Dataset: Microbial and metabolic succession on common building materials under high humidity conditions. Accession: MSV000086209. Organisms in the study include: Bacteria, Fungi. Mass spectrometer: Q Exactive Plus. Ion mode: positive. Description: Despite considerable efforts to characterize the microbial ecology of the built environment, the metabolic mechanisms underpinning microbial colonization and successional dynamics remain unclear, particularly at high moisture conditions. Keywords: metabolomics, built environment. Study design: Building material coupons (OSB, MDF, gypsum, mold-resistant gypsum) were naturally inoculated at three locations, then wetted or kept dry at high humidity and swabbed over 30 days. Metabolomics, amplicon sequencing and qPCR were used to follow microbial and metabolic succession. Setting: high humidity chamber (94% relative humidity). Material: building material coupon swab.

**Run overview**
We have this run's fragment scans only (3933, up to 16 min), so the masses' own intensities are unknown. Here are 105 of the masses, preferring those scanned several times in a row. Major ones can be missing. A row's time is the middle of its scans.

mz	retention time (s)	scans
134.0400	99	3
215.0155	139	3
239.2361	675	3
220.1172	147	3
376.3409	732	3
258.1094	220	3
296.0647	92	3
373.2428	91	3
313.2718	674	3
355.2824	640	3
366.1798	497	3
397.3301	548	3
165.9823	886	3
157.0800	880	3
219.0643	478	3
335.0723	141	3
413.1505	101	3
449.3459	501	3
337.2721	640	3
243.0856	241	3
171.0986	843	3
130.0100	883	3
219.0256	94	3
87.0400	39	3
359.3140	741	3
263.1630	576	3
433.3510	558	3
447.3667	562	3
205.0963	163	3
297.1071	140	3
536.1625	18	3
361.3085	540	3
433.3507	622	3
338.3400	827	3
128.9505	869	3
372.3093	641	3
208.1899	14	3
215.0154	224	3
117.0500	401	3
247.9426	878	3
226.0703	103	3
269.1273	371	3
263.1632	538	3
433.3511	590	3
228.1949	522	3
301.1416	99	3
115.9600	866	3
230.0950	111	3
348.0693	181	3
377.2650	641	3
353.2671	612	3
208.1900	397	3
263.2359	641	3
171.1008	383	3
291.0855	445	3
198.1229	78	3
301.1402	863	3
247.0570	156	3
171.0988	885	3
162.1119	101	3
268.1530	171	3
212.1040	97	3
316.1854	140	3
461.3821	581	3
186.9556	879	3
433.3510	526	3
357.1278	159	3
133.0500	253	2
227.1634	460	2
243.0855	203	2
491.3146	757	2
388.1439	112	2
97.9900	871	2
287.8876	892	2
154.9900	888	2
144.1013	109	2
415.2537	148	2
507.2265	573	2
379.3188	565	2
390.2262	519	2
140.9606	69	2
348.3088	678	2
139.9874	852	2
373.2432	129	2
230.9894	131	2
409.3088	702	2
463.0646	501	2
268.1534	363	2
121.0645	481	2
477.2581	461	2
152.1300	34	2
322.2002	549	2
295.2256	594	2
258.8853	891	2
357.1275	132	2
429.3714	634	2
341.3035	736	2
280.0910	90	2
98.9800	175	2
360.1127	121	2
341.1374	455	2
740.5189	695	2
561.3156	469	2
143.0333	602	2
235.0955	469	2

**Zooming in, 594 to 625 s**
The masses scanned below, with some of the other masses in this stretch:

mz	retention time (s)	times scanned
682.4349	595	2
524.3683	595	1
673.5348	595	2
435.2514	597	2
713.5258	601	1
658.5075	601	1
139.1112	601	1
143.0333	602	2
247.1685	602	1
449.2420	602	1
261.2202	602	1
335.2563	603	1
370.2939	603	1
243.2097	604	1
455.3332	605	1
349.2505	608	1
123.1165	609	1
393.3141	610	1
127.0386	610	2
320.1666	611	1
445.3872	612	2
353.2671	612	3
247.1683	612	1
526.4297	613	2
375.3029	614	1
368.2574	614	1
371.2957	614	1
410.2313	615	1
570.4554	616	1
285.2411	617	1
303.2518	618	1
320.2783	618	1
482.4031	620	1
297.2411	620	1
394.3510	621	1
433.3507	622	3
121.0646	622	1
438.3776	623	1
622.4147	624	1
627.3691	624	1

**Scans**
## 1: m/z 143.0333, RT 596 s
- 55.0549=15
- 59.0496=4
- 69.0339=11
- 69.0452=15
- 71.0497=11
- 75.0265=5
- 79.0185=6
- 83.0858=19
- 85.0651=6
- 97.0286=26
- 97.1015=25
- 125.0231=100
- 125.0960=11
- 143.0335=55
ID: Ion C6H7O4+, likely [M+H]+ of C6H6O4; structure open.
Possible structures for C6H6O4 [M+H]+ (probability):
- 5-hydroxymethyl-2-furancarboxylic acid, O=C(O)c1ccc(CO)o1, p=35%
- something else, p=65%
Peaks:
- 143.0335 C6H7O4+ (precursor)
- 125.0231 C6H5O3+
- 97.0286 C5H5O2+
- 79.0185 C5H3O+
- 71.0497 C4H7O+
- 69.0339 C4H5O+
- 59.0496 C3H7O+
- 55.0549 C4H7+

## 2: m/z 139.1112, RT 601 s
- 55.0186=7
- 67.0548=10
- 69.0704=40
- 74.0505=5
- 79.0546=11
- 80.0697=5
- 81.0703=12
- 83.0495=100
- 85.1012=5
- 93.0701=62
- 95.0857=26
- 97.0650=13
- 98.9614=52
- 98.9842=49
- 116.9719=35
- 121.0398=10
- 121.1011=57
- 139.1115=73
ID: Ion formula C9H15O+; adduct and structure open.
Peaks:
- 139.1115 C9H15O+ (precursor)
- 121.1011 C9H13+
- 97.0650 C6H9O+
- 95.0857 C7H11+
- 93.0701 C7H9+
- 85.1012 C6H13+
- 83.0495 C5H7O+
- 81.0703 C6H9+
- 79.0546 C6H7+
- 69.0704 C5H9+
- 67.0548 C5H7+
- 55.0186 C3H3O+

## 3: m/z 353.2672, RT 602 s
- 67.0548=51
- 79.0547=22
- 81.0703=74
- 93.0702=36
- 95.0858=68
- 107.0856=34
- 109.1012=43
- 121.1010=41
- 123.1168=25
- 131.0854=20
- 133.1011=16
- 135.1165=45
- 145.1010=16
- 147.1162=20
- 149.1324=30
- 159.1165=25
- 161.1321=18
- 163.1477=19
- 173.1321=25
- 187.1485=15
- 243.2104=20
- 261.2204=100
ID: Lipid MG 18:3 (C21H36O4, [M+H]+); chains and positions are not fixed.
Peaks:
- 261.2204 C18H29O+
- 243.2104 C18H27+
- 187.1485 C14H19+
- 173.1321 C13H17+
- 163.1477 C12H19+
- 161.1321 C12H17+
- 159.1165 C12H15+
- 149.1324 C11H17+
- 147.1162 C11H15+
- 145.1010 C11H13+
- 135.1165 C10H15+
- 133.1011 C10H13+
- 131.0854 C10H11+
- 123.1168 C9H15+
- 121.1010 C9H13+
- 109.1012 C8H13+
- 107.0856 C8H11+
- 95.0858 C7H11+
- 93.0702 C7H9+
- 81.0703 C6H9+
- 79.0547 C6H7+
- 67.0548 C5H7+

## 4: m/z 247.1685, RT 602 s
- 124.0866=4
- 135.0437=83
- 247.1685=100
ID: Ion formula C16H23O2+; adduct and structure open.
Possible structures for C16H22O2 [M+H]+ (probability):
- 2-hexyl-6-methyl-2,3-dihydrochromen-4-one, CCCCCCC1CC(=O)c2cc(C)ccc2O1, p=10%
- 1-(4-methoxyphenyl)non-2-en-1-one, CCCCCCC=CC(=O)c1ccc(OC)cc1, p=5%
- something else, p=85%
Peaks:
- 247.1685 C16H23O2+ (precursor)
- 135.0437 C8H7O2+

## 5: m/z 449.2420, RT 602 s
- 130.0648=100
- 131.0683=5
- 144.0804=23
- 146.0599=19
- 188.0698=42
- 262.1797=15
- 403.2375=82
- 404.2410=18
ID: Ion C27H33N2O4+, likely [M+H]+ of C27H32N2O4; structure open.
Peaks:
- 403.2375 C26H31N2O2+
- 262.1797 C16H24NO2+
- 188.0698 C11H10NO2+
- 146.0599 C9H8NO+
- 144.0804 C10H10N+
- 130.0648 C9H8N+

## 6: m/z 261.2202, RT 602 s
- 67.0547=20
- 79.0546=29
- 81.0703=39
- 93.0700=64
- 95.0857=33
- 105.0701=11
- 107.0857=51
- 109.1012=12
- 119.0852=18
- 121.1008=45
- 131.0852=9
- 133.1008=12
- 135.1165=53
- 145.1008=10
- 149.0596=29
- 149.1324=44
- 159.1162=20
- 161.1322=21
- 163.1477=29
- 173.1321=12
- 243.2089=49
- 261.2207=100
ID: Ion formula C18H29O+; adduct and structure open.
Peaks:
- 261.2207 C18H29O+ (precursor)
- 173.1321 C13H17+
- 163.1477 C12H19+
- 161.1322 C12H17+
- 159.1162 C12H15+
- 149.1324 C11H17+
- 145.1008 C11H13+
- 135.1165 C10H15+
- 133.1008 C10H13+
- 131.0852 C10H11+
- 121.1008 C9H13+
- 119.0852 C9H11+
- 109.1012 C8H13+
- 107.0857 C8H11+
- 105.0701 C8H9+
- 95.0857 C7H11+
- 93.0700 C7H9+
- 81.0703 C6H9+
- 79.0546 C6H7+
- 67.0547 C5H7+

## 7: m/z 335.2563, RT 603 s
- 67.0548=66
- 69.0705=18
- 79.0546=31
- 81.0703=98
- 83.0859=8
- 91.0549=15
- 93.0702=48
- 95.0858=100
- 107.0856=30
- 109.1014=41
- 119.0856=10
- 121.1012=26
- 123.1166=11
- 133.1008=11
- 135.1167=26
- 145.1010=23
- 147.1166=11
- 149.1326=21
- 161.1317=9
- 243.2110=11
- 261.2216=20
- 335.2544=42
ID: Ion formula C21H35O3+; adduct and structure open.
Peaks:
- 335.2544 C21H35O3+ (precursor)
- 261.2216 C18H29O+
- 243.2110 C18H27+
- 161.1317 C12H17+
- 149.1326 C11H17+
- 147.1166 C11H15+
- 145.1010 C11H13+
- 135.1167 C10H15+
- 133.1008 C10H13+
- 123.1166 C9H15+
- 121.1012 C9H13+
- 119.0856 C9H11+
- 109.1014 C8H13+
- 107.0856 C8H11+
- 95.0858 C7H11+
- 93.0702 C7H9+
- 91.0549 C7H7+
- 83.0859 C6H11+
- 81.0703 C6H9+
- 79.0546 C6H7+
- 69.0705 C5H9+
- 67.0548 C5H7+

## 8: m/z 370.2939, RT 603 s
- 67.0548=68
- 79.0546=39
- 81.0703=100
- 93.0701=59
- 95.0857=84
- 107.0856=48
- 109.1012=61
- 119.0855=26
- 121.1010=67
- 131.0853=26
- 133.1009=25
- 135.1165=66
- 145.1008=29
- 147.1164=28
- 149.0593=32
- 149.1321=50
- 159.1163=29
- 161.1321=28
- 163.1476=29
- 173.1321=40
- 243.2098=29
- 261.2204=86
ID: C21H36O4, [M+NH4]+: MG 18:3 or an isomer (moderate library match). The chain is known only by its carbons and double bonds. Belongs to monoacylglycerol.
Peaks:
- 261.2204 C18H29O+
- 243.2098 C18H27+
- 173.1321 C13H17+
- 163.1476 C12H19+
- 161.1321 C12H17+
- 159.1163 C12H15+
- 149.1321 C11H17+
- 147.1164 C11H15+
- 145.1008 C11H13+
- 135.1165 C10H15+
- 133.1009 C10H13+
- 131.0853 C10H11+
- 121.1010 C9H13+
- 119.0855 C9H11+
- 109.1012 C8H13+
- 107.0856 C8H11+
- 95.0857 C7H11+
- 93.0701 C7H9+
- 81.0703 C6H9+
- 79.0546 C6H7+

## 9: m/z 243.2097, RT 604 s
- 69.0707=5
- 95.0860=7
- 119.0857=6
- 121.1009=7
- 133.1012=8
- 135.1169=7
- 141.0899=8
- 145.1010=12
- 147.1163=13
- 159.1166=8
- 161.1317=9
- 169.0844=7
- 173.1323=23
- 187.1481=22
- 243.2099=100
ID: Ion formula C18H27+; adduct and structure open.
Peaks:
- 243.2099 C18H27+ (precursor)
- 187.1481 C14H19+
- 173.1323 C13H17+
- 161.1317 C12H17+
- 159.1166 C12H15+
- 147.1163 C11H15+
- 145.1010 C11H13+
- 135.1169 C10H15+
- 133.1012 C10H13+
- 121.1009 C9H13+
- 119.0857 C9H11+
- 95.0860 C7H11+
- 69.0707 C5H9+

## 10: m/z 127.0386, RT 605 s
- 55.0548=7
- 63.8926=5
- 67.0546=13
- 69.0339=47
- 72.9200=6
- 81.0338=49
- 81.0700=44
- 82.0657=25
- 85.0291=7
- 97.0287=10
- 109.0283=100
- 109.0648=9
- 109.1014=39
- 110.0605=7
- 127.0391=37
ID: Ion formula C6H7O3+; adduct and structure open.
Peaks:
- 127.0391 C6H7O3+ (precursor)
- 109.0283 C6H5O2+
- 97.0287 C5H5O2+
- 85.0291 C4H5O2+
- 81.0338 C5H5O+
- 69.0339 C4H5O+
- 55.0548 C4H7+

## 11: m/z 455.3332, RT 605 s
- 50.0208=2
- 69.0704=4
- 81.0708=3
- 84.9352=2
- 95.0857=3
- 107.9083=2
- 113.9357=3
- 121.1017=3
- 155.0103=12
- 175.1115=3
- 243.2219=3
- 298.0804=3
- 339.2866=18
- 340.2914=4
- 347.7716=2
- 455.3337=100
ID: Best ion formula, uncertain: C24H48NaO6+.

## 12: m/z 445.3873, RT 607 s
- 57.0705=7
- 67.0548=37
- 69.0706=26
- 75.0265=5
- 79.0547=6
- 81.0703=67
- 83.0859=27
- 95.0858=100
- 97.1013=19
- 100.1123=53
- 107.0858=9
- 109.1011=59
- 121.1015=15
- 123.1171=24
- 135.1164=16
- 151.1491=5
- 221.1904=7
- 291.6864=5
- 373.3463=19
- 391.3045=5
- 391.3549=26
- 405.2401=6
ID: Ion C26H53O5+, likely [M+H]+ of C26H52O5; structure open.
Peaks:
- 391.3549 C26H47O2+
- 373.3463 C26H45O+
- 221.1904 C15H25O+
- 135.1164 C10H15+
- 123.1171 C9H15+
- 121.1015 C9H13+
- 109.1011 C8H13+
- 107.0858 C8H11+
- 97.1013 C7H13+
- 95.0858 C7H11+
- 83.0859 C6H11+
- 81.0703 C6H9+
- 79.0547 C6H7+
- 69.0706 C5H9+
- 67.0548 C5H7+
- 57.0705 C4H9+

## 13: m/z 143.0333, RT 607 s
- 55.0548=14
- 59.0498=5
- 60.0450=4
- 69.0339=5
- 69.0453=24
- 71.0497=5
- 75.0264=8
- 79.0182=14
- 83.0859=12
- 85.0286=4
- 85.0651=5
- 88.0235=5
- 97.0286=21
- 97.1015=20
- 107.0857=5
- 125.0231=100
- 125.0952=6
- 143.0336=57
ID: Ion C6H7O4+, likely [M+H]+ of C6H6O4; structure open.
Possible structures for C6H6O4 [M+H]+ (probability):
- 5-hydroxymethyl-2-furancarboxylic acid, O=C(O)c1ccc(CO)o1, p=35%
- something else, p=65%
Peaks:
- 143.0336 C6H7O4+ (precursor)
- 125.0231 C6H5O3+
- 97.0286 C5H5O2+
- 85.0286 C4H5O2+
- 79.0182 C5H3O+
- 69.0339 C4H5O+
- 59.0498 C3H7O+
- 55.0548 C4H7+

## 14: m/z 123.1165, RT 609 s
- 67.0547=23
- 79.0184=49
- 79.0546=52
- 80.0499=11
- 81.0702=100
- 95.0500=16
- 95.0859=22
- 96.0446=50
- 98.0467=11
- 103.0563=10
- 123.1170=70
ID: Ion formula C9H15+; adduct and structure open.
Peaks:
- 123.1170 C9H15+ (precursor)
- 95.0859 C7H11+
- 81.0702 C6H9+
- 79.0546 C6H7+
- 67.0547 C5H7+

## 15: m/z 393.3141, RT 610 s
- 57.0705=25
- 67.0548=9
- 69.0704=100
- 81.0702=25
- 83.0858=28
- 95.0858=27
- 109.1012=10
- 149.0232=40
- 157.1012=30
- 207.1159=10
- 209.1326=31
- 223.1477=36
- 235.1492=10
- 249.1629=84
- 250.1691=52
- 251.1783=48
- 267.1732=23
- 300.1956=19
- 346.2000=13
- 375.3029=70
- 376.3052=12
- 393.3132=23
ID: Ion formula C28H41O+; adduct and structure open.
Peaks:
- 393.3132 C28H41O+ (precursor)
- 375.3029 C28H39+
- 267.1732 C19H23O+
- 251.1783 C19H23+
- 249.1629 C19H21+
- 223.1477 C17H19+
- 209.1326 C16H17+
- 207.1159 C16H15+
- 157.1012 C12H13+
- 109.1012 C8H13+
- 95.0858 C7H11+
- 83.0858 C6H11+
- 81.0702 C6H9+
- 69.0704 C5H9+
- 67.0548 C5H7+
- 57.0705 C4H9+

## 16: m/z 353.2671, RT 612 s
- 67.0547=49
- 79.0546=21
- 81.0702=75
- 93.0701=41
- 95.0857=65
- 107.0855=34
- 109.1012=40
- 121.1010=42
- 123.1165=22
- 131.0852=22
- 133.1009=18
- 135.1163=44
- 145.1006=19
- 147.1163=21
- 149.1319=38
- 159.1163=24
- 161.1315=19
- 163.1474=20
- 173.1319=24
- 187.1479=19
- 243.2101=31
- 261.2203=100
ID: Lipid MG 18:3 (C21H36O4, [M+H]+); chains and positions are not fixed.
Peaks:
- 261.2203 C18H29O+
- 243.2101 C18H27+
- 187.1479 C14H19+
- 173.1319 C13H17+
- 163.1474 C12H19+
- 161.1315 C12H17+
- 159.1163 C12H15+
- 149.1319 C11H17+
- 147.1163 C11H15+
- 145.1006 C11H13+
- 135.1163 C10H15+
- 133.1009 C10H13+
- 131.0852 C10H11+
- 123.1165 C9H15+
- 121.1010 C9H13+
- 109.1012 C8H13+
- 107.0855 C8H11+
- 95.0857 C7H11+
- 93.0701 C7H9+
- 81.0702 C6H9+
- 79.0546 C6H7+
- 67.0547 C5H7+

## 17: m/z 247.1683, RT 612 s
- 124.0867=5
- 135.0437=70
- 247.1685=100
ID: Ion formula C16H23O2+; adduct and structure open.
Possible structures for C16H22O2 [M+H]+ (probability):
- 2-hexyl-6-methyl-2,3-dihydrochromen-4-one, CCCCCCC1CC(=O)c2cc(C)ccc2O1, p=10%
- 1-(4-methoxyphenyl)non-2-en-1-one, CCCCCCC=CC(=O)c1ccc(OC)cc1, p=5%
- something else, p=85%
Peaks:
- 247.1685 C16H23O2+ (precursor)
- 135.0437 C8H7O2+

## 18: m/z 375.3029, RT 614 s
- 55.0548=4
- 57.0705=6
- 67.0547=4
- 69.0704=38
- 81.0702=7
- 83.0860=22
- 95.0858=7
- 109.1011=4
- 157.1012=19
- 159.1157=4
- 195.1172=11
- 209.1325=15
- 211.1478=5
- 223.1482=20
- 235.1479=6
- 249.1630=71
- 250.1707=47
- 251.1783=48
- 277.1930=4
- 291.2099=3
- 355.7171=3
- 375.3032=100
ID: Ion formula C28H39+; adduct and structure open.
Peaks:
- 375.3032 C28H39+ (precursor)
- 291.2099 C22H27+
- 251.1783 C19H23+
- 250.1707 C19H22+•
- 249.1630 C19H21+
- 235.1479 C18H19+
- 223.1482 C17H19+
- 211.1478 C16H19+
- 209.1325 C16H17+
- 195.1172 C15H15+
- 159.1157 C12H15+
- 157.1012 C12H13+
- 109.1011 C8H13+
- 95.0858 C7H11+
- 83.0860 C6H11+
- 81.0702 C6H9+
- 69.0704 C5H9+
- 67.0547 C5H7+
- 57.0705 C4H9+
- 55.0548 C4H7+

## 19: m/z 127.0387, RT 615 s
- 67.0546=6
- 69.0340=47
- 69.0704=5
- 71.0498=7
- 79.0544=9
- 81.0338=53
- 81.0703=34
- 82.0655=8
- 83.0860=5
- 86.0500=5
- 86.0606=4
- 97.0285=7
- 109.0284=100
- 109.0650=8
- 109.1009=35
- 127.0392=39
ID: Ion formula C6H7O3+; adduct and structure open.
Peaks:
- 127.0392 C6H7O3+ (precursor)
- 109.0284 C6H5O2+
- 97.0285 C5H5O2+
- 81.0338 C5H5O+
- 71.0498 C4H7O+
- 69.0340 C4H5O+

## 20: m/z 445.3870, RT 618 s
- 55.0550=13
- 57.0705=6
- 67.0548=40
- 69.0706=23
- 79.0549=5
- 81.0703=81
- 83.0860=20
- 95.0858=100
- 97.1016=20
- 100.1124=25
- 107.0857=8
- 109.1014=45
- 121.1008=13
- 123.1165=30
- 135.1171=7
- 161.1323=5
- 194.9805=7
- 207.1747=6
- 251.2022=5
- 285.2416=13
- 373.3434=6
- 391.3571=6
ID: Ion C26H53O5+, likely [M+H]+ of C26H52O5; structure open.
Peaks:
- 391.3571 C26H47O2+
- 285.2416 C17H33O3+
- 207.1747 C14H23O+
- 161.1323 C12H17+
- 135.1171 C10H15+
- 123.1165 C9H15+
- 121.1008 C9H13+
- 109.1014 C8H13+
- 107.0857 C8H11+
- 97.1016 C7H13+
- 95.0858 C7H11+
- 83.0860 C6H11+
- 81.0703 C6H9+
- 79.0549 C6H7+
- 69.0706 C5H9+
- 67.0548 C5H7+
- 57.0705 C4H9+
- 55.0550 C4H7+

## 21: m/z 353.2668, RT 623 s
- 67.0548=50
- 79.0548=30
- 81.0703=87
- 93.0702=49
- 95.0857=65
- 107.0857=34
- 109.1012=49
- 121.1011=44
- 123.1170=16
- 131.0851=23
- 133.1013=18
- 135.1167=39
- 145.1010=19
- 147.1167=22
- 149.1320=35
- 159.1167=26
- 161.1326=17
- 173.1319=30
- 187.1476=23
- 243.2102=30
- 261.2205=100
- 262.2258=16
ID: Lipid MG 18:3 (C21H36O4, [M+H]+); chains and positions are not fixed.
Peaks:
- 261.2205 C18H29O+
- 243.2102 C18H27+
- 187.1476 C14H19+
- 173.1319 C13H17+
- 161.1326 C12H17+
- 159.1167 C12H15+
- 149.1320 C11H17+
- 147.1167 C11H15+
- 145.1010 C11H13+
- 135.1167 C10H15+
- 133.1013 C10H13+
- 131.0851 C10H11+
- 123.1170 C9H15+
- 121.1011 C9H13+
- 109.1012 C8H13+
- 107.0857 C8H11+
- 95.0857 C7H11+
- 93.0702 C7H9+
- 81.0703 C6H9+
- 79.0548 C6H7+
- 67.0548 C5H7+

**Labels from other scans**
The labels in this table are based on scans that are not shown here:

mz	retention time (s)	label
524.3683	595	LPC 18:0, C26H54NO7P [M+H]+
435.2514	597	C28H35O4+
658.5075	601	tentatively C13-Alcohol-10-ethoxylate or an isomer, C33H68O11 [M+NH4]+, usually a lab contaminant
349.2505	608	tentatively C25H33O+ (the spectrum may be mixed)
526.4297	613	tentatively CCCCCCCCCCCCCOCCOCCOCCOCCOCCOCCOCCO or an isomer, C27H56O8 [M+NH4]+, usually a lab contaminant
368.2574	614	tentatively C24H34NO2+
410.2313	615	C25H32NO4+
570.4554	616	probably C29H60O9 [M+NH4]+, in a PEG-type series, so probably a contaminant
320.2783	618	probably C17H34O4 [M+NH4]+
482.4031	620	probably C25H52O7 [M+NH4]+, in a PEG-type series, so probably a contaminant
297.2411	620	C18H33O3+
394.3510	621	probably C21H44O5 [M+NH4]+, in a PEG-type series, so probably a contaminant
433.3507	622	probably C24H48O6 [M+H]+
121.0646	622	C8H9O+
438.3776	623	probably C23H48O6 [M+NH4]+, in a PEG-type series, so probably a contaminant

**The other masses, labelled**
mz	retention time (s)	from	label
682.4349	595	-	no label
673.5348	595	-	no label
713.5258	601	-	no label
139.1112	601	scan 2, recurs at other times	C9H15O+ (perhaps background, or a peak's tail)
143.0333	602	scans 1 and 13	probably C6H6O4 [M+H]+
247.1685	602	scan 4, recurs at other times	C16H23O2+ (perhaps background, or a peak's tail)
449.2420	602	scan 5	probably C27H32N2O4 [M+H]+
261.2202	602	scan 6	C18H29O+
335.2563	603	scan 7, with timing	probably [M+H-H2O]+ of the molecule that gives 370.2939 (tentatively MG 18:3 or an isomer)
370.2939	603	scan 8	tentatively MG 18:3 or an isomer, C21H36O4 [M+NH4]+
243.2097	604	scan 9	C18H27+
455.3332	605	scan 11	tentatively C24H48NaO6+
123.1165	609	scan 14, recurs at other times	C9H15+ (perhaps background, or a peak's tail)
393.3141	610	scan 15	C28H41O+
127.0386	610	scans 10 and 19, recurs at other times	C6H7O3+ (perhaps background, or a peak's tail)
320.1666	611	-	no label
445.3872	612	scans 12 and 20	probably C26H52O5 [M+H]+
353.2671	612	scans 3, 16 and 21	MG 18:3, C21H36O4 [M+H]+
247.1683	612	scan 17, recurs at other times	C16H23O2+ (perhaps background, or a peak's tail)
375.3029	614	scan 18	C28H39+
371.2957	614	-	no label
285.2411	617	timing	probably [M+H-H2O]+ of the molecule that gives 320.2783 (C17H34O4)
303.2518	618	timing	probably [M+H]+ of the molecule that gives 320.2783 (C17H34O4)
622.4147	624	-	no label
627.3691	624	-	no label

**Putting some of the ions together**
- At 603 s, 2 masses probably come from one molecule, tentatively MG 18:3 or an isomer (C21H36O4): 370.2939 [M+NH4]+ and 335.2563 [M+H-H2O]+.
- At 618 s, 3 masses probably come from one molecule, C17H34O4: 320.2783 [M+NH4]+, 303.2518 [M+H]+ and 285.2411 [M+H-H2O]+.